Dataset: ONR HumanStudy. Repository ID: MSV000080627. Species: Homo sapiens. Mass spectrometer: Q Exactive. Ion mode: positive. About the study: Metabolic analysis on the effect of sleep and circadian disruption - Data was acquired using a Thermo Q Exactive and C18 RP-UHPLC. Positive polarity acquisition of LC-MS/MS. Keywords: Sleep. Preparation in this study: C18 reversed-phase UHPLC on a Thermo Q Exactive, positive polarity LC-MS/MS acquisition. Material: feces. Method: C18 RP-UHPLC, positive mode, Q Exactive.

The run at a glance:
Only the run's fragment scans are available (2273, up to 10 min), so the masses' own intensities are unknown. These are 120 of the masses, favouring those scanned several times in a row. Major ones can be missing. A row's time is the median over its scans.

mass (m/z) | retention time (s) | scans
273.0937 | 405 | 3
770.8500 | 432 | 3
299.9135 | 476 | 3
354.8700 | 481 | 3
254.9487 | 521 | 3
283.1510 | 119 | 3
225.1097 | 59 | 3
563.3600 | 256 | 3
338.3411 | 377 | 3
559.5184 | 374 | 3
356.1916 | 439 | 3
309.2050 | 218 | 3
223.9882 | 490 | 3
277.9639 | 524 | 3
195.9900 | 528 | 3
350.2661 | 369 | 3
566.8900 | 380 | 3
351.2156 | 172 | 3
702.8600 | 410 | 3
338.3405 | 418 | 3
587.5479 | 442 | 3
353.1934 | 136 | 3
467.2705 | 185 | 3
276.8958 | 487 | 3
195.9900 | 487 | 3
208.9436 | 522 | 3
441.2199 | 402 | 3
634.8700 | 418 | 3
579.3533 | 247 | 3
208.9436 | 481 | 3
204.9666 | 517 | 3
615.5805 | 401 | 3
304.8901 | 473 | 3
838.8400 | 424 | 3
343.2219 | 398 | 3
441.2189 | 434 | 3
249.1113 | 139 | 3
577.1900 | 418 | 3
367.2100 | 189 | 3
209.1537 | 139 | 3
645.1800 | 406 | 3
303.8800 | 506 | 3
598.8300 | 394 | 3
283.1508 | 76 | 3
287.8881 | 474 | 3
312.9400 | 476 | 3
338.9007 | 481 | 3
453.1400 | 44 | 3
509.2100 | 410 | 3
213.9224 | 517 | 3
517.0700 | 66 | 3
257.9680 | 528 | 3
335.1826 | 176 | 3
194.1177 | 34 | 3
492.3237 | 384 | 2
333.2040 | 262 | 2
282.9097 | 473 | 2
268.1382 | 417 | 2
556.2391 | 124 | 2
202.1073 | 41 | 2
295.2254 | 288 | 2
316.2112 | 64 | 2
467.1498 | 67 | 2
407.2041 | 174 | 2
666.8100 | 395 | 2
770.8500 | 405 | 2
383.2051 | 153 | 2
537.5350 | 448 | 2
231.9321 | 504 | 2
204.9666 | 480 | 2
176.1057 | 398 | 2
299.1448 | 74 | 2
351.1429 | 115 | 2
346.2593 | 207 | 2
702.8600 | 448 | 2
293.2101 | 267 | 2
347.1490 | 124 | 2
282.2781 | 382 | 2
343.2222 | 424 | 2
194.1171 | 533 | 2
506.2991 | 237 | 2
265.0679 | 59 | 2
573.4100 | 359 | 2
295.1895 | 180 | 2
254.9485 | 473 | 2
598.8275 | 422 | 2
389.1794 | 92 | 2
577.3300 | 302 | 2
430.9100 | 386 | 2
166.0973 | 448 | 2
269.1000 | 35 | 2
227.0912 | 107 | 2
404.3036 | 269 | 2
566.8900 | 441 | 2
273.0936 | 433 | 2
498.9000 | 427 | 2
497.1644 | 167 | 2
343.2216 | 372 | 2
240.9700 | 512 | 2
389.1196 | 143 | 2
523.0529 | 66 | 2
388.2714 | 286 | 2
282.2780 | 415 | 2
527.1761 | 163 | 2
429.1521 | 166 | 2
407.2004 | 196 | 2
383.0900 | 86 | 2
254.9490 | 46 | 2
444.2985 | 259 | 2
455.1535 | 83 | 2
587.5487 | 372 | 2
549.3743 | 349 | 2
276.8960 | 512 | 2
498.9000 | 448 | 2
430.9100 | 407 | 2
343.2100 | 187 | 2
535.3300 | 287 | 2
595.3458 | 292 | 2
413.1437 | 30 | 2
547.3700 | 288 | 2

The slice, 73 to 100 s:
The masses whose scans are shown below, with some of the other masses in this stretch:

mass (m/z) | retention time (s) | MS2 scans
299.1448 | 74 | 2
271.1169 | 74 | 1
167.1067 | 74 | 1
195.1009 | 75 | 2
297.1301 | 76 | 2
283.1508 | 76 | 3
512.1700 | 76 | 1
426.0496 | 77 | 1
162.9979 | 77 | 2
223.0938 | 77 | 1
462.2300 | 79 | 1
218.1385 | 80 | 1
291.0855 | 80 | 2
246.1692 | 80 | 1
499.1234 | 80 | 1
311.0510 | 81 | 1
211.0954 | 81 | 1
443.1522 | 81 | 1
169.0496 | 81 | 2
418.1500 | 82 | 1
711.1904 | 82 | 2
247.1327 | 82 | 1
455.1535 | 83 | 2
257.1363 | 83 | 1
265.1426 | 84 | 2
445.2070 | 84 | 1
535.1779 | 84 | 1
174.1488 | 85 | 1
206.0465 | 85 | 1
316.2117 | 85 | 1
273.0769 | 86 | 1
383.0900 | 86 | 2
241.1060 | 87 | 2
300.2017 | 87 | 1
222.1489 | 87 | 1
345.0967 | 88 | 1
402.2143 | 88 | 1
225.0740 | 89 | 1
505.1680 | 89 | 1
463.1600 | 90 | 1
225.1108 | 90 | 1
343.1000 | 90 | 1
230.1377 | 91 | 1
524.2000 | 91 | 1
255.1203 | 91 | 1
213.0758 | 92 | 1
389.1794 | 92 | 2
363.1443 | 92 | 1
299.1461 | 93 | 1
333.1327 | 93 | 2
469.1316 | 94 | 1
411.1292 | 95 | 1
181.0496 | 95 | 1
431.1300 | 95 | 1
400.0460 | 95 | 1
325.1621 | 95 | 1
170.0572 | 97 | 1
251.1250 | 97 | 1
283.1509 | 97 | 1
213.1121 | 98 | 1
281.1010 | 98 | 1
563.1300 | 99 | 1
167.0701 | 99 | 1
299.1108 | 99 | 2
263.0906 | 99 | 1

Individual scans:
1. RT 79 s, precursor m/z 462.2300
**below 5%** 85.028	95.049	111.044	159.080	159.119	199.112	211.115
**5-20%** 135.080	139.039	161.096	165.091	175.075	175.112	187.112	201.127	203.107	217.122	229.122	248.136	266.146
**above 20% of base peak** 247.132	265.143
Ion C21H36NO10+, likely [M+NH4]+ of C21H32O10; structure open. Likely class: Prenol lipids.
Ranked candidates for C21H32O10 [M+NH4]+:
- 28% dihydrophaseic acid 4-O-glucoside, CC(C=CC1(O)C2(C)COC1(C)CC(OC1OC(CO)C(O)C(O)C1O)C2)=CC(=O)O
- 5% CC1C2(OC3OC(CO)C(O)C(O)C3O)CC34CC(=O)OC3(CC(O)C4C)C1(C)CO2
- 67% not listed
Peak formulas, by exact mass:
- 85.028 C4H5O2+
- 135.080 C9H11O+
- 139.039 C7H7O3+
- 159.080 C11H11O+
- 161.096 C11H13O+
- 165.091 C10H13O2+
- 175.075 C11H11O2+
- 175.112 C12H15O+
- 187.112 C13H15O+
- 199.112 C14H15O+
- 201.127 C14H17O+
- 203.107 C13H15O2+
- 217.122 C14H17O2+
- 229.122 C15H17O2+
- 247.132 C15H19O3+
- 265.143 C15H21O4+ (C6H15NO6 lost)

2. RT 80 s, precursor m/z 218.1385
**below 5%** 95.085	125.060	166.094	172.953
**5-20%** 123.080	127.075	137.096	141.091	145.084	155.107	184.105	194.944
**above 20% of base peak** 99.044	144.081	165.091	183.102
Ion C10H20NO4+, likely [M+NH4]+ of C10H16O4; structure open.
Ranked candidates for C10H16O4 [M+NH4]+:
- 18% 6,9-dioxo-decanoic acid, CC(=O)CCC(=O)CCCCC(=O)O
- 82% not listed
Peak formulas, by exact mass:
- 99.044 C5H7O2+ (C5H13NO2 lost)
- 123.080 C8H11O+
- 127.075 C7H11O2+ (C3H9NO2 lost)
- 137.096 C9H13O+
- 141.091 C8H13O2+ (C2H7NO2 lost)
- 155.107 C9H15O2+ (CH5NO2 lost)
- 165.091 C10H13O2+ (2 H2O + NH3 lost)
- 183.102 C10H15O3+ (H2O + NH3 lost)

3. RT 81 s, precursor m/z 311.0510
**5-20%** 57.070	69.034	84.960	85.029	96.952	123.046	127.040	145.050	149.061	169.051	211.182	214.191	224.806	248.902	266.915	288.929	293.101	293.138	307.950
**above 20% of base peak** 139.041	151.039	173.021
Best ion formula, uncertain: C15H12NaO6+. Another ion of the same compound would help confirm this.
Peak formulas, by exact mass:
- 69.034 C4H5O+
- 85.029 C4H5O2+
- 123.046 C7H7O2+ (C8H5NaO4 lost)
- 127.040 C6H7O3+ (C9H5NaO3 lost)
- 149.061 C9H9O2+ (C6H3NaO4 lost)
- 151.039 C8H7O3+ (C7H5NaO3 lost)
- 173.021 C8H6NaO3+ (C7H6O3 lost)

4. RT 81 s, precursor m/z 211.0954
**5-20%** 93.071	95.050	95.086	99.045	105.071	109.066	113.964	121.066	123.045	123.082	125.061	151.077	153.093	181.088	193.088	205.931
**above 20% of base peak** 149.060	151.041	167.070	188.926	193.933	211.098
Best ion formula, uncertain: C11H15O4+.
Peak formulas, by exact mass:
- 93.071 C7H9+ (C4H6O4 lost)
- 95.050 C6H7O+ (C5H8O3 lost)
- 95.086 C7H11+ (C4H4O4 lost)
- 99.045 C5H7O2+ (C6H8O2 lost)
- 105.071 C8H9+ (C3H6O4 lost)
- 109.066 C7H9O+ (C4H6O3 lost)
- 121.066 C8H9O+ (C3H6O3 lost)
- 123.045 C7H7O2+ (C4H8O2 lost)
- 123.082 C8H11O+ (C3H4O3 lost)
- 125.061 C7H9O2+ (C4H6O2 lost)
- 149.060 C9H9O2+ (C2H6O2 lost)
- 167.070 C9H11O3+ (C2H4O lost)
- 211.098 precursor

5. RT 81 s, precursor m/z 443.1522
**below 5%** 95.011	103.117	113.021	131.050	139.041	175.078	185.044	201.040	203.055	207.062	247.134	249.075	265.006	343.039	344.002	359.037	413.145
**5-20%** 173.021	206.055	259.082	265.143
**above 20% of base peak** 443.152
Ion C18H28NaO11+, likely [M+Na]+ of C18H28O11; structure open.
Peak formulas, by exact mass:
- 95.011 C3H4NaO2+
- 113.021 C3H6NaO3+
- 131.050 C9H7O+
- 173.021 C8H6NaO3+
- 185.044 C8H9O5+
- 201.040 C8H9O6+
- 203.055 C8H11O6+
- 207.062 C9H12NaO4+
- 247.134 C15H19O3+
- 249.075 C11H14NaO5+ (C7H14O6 lost)
- 259.082 C11H15O7+ (C7H13NaO4 lost)
- 413.145 C17H26NaO10+ (CH2O lost)
- 443.152 precursor

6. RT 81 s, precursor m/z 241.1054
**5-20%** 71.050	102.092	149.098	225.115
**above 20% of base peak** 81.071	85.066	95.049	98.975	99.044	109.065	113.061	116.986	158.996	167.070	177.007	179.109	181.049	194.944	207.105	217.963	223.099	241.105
Best ion formula, uncertain: C12H17O5+. A better scan would help confirm this.
Peak formulas, by exact mass:
- 71.050 C4H7O+ (C8H10O4 lost)
- 81.071 C6H9+ (C6H8O5 lost)
- 85.066 C5H9O+ (C7H8O4 lost)
- 95.049 C6H7O+ (C6H10O4 lost)
- 99.044 C5H7O2+ (C7H10O3 lost)
- 109.065 C7H9O+ (C5H8O4 lost)
- 113.061 C6H9O2+ (C6H8O3 lost)
- 167.070 C9H11O3+ (C3H6O2 lost)
- 181.049 C9H9O4+ (C3H8O lost)
- 241.105 precursor

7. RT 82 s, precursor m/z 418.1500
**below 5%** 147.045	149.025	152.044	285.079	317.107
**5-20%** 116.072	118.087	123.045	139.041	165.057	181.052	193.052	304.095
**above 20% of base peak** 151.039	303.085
Ion C21H24NO8+, likely [M+H]+ of C21H23NO8; structure open.
Ranked candidates for C21H23NO8 [M+H]+:
- 17% O=C(O)C1CCCN1Cc1c(O)cc(O)c2c1OC(c1ccc(O)c(O)c1)C(O)C2 (in silico)
- 83% not listed
Peak formulas, by exact mass:
- 116.072 C5H10NO2+
- 118.087 C5H12NO2+
- 123.045 C7H7O2+
- 147.045 C9H7O2+
- 151.039 C8H7O3+
- 303.085 C16H15O6+ (C5H9NO2 lost)
- 304.095 C19H14NO3+

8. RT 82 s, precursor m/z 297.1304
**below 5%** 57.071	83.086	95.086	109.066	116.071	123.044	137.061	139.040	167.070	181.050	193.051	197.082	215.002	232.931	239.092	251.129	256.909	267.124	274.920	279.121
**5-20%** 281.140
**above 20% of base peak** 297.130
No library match. Formula: undetermined. Precursor loses H2O to 279.121. Small ions: 116.071 C5H10NO2+, 109.066 C7H9O+, 95.086 C7H11+, 83.086 C6H11+, 57.071 C4H9+.

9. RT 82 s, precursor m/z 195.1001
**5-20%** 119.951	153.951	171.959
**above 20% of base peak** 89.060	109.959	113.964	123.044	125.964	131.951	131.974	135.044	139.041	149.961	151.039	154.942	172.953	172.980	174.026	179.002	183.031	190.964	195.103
The ion is C11H15O3+. A better scan would help confirm this. Much of the strong signal is not assigned to this ion.

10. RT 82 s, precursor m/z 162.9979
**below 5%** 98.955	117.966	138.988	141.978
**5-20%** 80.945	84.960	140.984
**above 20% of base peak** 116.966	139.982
Likely inorganic or metal-containing ion.

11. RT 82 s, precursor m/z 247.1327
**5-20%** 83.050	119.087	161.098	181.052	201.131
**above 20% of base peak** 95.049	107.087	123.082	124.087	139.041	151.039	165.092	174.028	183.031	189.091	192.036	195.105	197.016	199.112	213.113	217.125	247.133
The ion is C15H19O3+. A better scan would help confirm this.

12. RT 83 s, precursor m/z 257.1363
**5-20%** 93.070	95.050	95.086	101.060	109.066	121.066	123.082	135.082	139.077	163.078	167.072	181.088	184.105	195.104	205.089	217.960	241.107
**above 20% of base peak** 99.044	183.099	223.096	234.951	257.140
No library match. Formula: undetermined. Small ions: 95.086 C7H11+, 93.070 C7H9+.

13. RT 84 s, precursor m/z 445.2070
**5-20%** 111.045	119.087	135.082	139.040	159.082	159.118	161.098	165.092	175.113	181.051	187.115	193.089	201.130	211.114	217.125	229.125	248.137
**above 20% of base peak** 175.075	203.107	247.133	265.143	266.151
Appears at about the same time as scan 1, and together they fit one molecule, C21H32O10, as [M+NH4]+ there and [M+H]+ here. Likely dihydrophaseic acid 4-O-glucoside, CC(C=CC1(O)C2(C)COC1(C)CC(OC1OC(CO)C(O)C(O)C1O)C2)=CC(=O)O or a close isomer (C21H32O10, [M+H]+).
Peak formulas, by exact mass:
- 111.045 C6H7O2+
- 119.087 C9H11+
- 139.040 C7H7O3+
- 165.092 C10H13O2+
- 175.075 C11H11O2+
- 175.113 C12H15O+
- 181.051 C9H9O4+
- 203.107 C13H15O2+
- 247.133 C15H19O3+ (C6H14O7 lost)
- 265.143 C15H21O4+ (C6H12O6 lost)

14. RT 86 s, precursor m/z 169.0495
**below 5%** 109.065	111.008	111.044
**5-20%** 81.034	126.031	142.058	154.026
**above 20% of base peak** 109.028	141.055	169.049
The ion is C8H9O4+.
Peak formulas, by exact mass:
- 81.034 C5H5O+ (C3H4O3 lost)
- 109.028 C6H5O2+ (C2H4O2 lost)
- 111.008 C5H3O3+ (C3H6O lost)
- 111.044 C6H7O2+ (C2H2O2 lost)
- 141.055 C7H9O3+ (CO lost)
- 169.049 precursor

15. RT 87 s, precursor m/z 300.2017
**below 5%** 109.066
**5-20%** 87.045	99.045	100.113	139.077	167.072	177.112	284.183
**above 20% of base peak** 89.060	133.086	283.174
C12H26O7, seen as [M+NH4]+; assigned to Hexaethylene glycol, OCCOCCOCCOCCOCCOCCO.
Ranked candidates for C12H26O7 [M+NH4]+:
- 91% Hexaethylene glycol, OCCOCCOCCOCCOCCOCCO
- 9% not listed
Peak formulas, by exact mass:
- 87.045 C4H7O2+
- 89.060 C4H9O2+
- 99.045 C5H7O2+
- 133.086 C6H13O3+
- 283.174 C12H27O7+ (NH3 lost)

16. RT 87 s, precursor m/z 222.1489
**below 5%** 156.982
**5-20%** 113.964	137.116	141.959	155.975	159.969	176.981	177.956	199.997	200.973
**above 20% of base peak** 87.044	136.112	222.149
The ion is C13H20NO2+.
Peak formulas, by exact mass:
- 87.044 C4H7O2+ (C9H13N lost)
- 136.112 C9H14N+ (C4H6O2 lost)
- 222.149 precursor

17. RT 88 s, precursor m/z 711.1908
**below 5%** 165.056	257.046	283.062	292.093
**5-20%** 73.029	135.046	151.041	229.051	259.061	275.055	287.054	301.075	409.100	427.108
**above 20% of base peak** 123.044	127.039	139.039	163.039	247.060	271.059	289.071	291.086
Ion C35H35O16+, likely [M+H]+ of C35H34O16; structure open. Likely class: Flavonoids.
Ranked candidates for C35H34O16 [M+H]+:
- 16% Oc1cc(O)c2c(c1)OC(c1ccc(O)c(O)c1)C(OC1OCC(O)C(O)C1O)C2c1c(O)cc(O)c2c1OC(c1ccc(O)c(O)c1)C(O)C2 (in silico)
- 6% Oc1cc(O)c2c(c1)OC(c1ccc(O)c(O)c1)C(O)C2c1c(OC2OCC(O)C(O)C2O)cc(O)c2c1OC(c1ccc(O)c(O)c1)C(O)C2
- 78% not listed
Peak formulas, by exact mass:
- 73.029 C3H5O2+
- 123.044 C7H7O2+
- 127.039 C6H7O3+
- 139.039 C7H7O3+
- 163.039 C9H7O3+
- 165.056 C9H9O3+
- 229.051 C13H9O4+
- 247.060 C13H11O5+
- 257.046 C14H9O5+
- 259.061 C14H11O5+
- 271.059 C15H11O5+
- 275.055 C14H11O6+
- 283.062 C16H11O5+
- 287.054 C15H11O6+
- 289.071 C15H13O6+
- 291.086 C15H15O6+
- 301.075 C9H17O11+
- 409.100 C15H21O13+
- 427.108 C15H23O14+

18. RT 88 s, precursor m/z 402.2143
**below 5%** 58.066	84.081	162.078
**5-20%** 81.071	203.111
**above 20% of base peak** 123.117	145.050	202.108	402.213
Ion C19H32NO8+, likely [M+H]+ of C19H31NO8; structure open.
Ranked candidates for C19H31NO8 [M+H]+:
- 22% CC1(C)CC(OC(=O)CCC(=O)O)CC(C)(C)N1CCOC(=O)CCC(=O)O (in silico)
- 78% not listed
Peak formulas, by exact mass:
- 81.071 C6H9+
- 123.117 C9H15+
- 145.050 C6H9O4+
- 202.108 C9H16NO4+
- 402.213 precursor

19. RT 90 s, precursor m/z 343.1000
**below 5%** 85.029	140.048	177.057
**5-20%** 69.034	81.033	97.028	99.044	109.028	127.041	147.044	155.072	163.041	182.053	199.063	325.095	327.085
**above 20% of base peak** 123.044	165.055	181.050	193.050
The ion is C15H19O9+.
Peak formulas, by exact mass:
- 69.034 C4H5O+
- 81.033 C5H5O+
- 85.029 C4H5O2+
- 97.028 C5H5O2+
- 99.044 C5H7O2+
- 109.028 C6H5O2+
- 123.044 C7H7O2+
- 147.044 C9H7O2+ (C6H12O7 lost)
- 165.055 C9H9O3+ (C6H10O6 lost)
- 181.050 C9H9O4+ (C6H10O5 lost)
- 193.050 C10H9O4+ (C5H10O5 lost)

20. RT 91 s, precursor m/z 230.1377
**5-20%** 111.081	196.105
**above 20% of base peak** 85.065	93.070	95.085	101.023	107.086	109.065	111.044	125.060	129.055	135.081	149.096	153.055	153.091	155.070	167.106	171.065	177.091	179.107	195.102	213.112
Ion C11H20NO4+, likely [M+NH4]+ of C11H16O4; structure open.
Peak formulas, by exact mass:
- 85.065 C5H9O+ (C6H11NO3 lost)
- 93.070 C7H9+ (C4H11NO4 lost)
- 95.085 C7H11+ (C4H9NO4 lost)
- 101.023 C4H5O3+ (C7H15NO lost)
- 107.086 C8H11+ (C3H9NO4 lost)
- 109.065 C7H9O+ (C4H11NO3 lost)
- 111.044 C6H7O2+ (C5H13NO2 lost)
- 111.081 C7H11O+ (C4H9NO3 lost)
- 125.060 C7H9O2+ (C4H11NO2 lost)
- 129.055 C6H9O3+ (C5H11NO lost)
- 135.081 C9H11O+
- 149.096 C10H13O+
- 153.055 C8H9O3+
- 153.091 C9H13O2+ (C2H7NO2 lost)
- 155.070 C8H11O3+ (C3H9NO lost)
- 167.106 C10H15O2+ (CH5NO2 lost)
- 171.065 C8H11O4+ (C3H9N lost)
- 177.091 C11H13O2+ (2 H2O + NH3 lost)
- 195.102 C11H15O3+ (H2O + NH3 lost)
- 213.112 C11H17O4+ (NH3 lost)

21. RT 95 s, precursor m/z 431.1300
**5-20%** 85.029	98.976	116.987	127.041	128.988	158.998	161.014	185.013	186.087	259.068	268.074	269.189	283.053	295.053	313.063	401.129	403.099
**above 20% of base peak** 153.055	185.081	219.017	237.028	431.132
Best ion formula, uncertain: C20H24NaO9+. Another ion of the same compound would help confirm this.
Peak formulas, by exact mass:
- 85.029 C4H5O2+
- 153.055 C8H9O3+
- 185.081 C9H13O4+
- 403.099 C18H20NaO9+ (C2H4 lost)
- 431.132 precursor

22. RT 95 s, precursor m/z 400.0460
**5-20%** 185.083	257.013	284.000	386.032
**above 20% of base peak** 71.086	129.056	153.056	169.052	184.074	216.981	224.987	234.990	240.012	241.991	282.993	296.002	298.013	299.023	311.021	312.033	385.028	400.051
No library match. Candidate ion formulas, none certain: C17H15NNaO7S+, score 0.19. Small ions: 71.086 C5H11+.

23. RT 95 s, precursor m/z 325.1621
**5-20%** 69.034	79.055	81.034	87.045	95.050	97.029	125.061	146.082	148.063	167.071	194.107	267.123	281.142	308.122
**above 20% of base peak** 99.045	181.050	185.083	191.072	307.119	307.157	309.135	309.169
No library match. Formula: undetermined. Small ions: 125.061 C7H9O2+, 87.045 C4H7O2+, 79.055 C6H7+.

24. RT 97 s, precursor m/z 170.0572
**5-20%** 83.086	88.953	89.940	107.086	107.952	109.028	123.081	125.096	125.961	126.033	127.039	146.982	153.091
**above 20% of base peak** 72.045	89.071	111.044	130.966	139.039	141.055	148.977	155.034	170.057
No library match. Formula: undetermined. Small ions: 72.045 C3H6NO+.

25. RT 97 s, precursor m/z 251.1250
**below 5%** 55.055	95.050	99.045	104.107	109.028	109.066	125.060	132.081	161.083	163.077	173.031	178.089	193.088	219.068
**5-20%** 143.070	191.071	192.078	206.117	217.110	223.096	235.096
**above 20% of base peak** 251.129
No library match. Formula: undetermined. Small ions: 132.081 C9H10N+, 109.066 C7H9O+, 104.107 C5H14NO+, 55.055 C4H7+. Possible markers: 104.107 (choline).

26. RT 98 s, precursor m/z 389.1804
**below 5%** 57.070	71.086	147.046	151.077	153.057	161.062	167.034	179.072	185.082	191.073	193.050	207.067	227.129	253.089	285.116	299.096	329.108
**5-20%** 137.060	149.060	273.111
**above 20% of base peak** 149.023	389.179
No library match. Formula: undetermined. Small ions: 71.086 C5H11+, 57.070 C4H9+.

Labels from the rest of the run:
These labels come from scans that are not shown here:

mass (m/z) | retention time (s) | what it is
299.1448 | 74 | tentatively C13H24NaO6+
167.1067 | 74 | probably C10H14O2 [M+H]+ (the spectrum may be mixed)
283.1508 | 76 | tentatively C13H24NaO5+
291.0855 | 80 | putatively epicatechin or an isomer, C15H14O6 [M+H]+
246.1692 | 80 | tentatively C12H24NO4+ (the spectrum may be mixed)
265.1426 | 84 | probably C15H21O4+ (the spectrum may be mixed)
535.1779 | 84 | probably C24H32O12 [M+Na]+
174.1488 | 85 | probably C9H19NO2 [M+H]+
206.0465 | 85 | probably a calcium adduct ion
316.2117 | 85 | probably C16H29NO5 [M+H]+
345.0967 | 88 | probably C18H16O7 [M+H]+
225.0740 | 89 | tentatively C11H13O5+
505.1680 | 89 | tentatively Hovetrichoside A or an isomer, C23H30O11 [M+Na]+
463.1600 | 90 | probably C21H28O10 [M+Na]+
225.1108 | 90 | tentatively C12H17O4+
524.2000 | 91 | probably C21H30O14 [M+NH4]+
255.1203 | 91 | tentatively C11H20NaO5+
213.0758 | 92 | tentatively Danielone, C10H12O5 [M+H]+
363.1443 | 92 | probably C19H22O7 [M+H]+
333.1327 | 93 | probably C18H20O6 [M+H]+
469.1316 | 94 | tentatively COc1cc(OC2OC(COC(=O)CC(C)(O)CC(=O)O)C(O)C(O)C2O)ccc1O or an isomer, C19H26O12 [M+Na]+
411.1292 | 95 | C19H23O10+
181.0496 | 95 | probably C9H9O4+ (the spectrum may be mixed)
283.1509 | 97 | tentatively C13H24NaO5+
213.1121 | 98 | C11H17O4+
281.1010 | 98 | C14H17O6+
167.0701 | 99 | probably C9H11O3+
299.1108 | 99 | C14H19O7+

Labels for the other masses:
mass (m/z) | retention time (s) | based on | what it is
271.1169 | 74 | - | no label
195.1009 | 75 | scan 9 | probably C11H15O3+ (the spectrum may be mixed)
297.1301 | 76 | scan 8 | no label
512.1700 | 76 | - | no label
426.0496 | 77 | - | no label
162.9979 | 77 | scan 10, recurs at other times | probably an inorganic or metal-containing ion (perhaps background, or a peak's tail)
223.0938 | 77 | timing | probably [M+Na]+ of the molecule that gives 218.1385 (C10H16O4)
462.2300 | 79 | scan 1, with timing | probably [M+NH4]+ of the molecule that gives 445.2070 (likely dihydrophaseic acid 4-O-glucoside or an isomer)
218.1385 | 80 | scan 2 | probably C10H16O4 [M+NH4]+
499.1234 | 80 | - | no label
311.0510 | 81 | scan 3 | tentatively C15H12NaO6+
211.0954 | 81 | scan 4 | tentatively C11H15O4+
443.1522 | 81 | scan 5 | probably C18H28O11 [M+Na]+
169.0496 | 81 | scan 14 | C8H9O4+
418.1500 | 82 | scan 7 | probably C21H23NO8 [M+H]+
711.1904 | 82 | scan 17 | probably C35H34O16 [M+H]+
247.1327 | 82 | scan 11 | probably C15H19O3+
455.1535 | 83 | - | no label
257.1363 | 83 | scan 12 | no label
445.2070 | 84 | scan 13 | likely dihydrophaseic acid 4-O-glucoside or an isomer, C21H32O10 [M+H]+
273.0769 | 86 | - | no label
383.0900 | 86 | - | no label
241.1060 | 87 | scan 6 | tentatively C12H17O5+
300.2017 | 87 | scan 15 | Hexaethylene glycol, C12H26O7 [M+NH4]+, usually a lab contaminant
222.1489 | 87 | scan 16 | C13H20NO2+
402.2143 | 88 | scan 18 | probably C19H31NO8 [M+H]+
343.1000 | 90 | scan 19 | C15H19O9+
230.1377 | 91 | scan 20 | probably C11H16O4 [M+NH4]+
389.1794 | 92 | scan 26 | no label
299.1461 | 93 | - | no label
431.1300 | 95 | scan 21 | tentatively C20H24NaO9+
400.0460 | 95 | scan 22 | no label
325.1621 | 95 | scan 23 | no label
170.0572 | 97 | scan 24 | no label
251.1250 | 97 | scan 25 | no label
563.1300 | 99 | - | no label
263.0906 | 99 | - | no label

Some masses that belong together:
- At 80 s, 2 masses probably come from one molecule, C10H16O4: 218.1385 [M+NH4]+ and 223.0938 [M+Na]+.
- At 84 s, 2 masses probably come from one molecule, likely dihydrophaseic acid 4-O-glucoside or an isomer (C21H32O10): 445.2070 [M+H]+ and 462.2300 [M+NH4]+.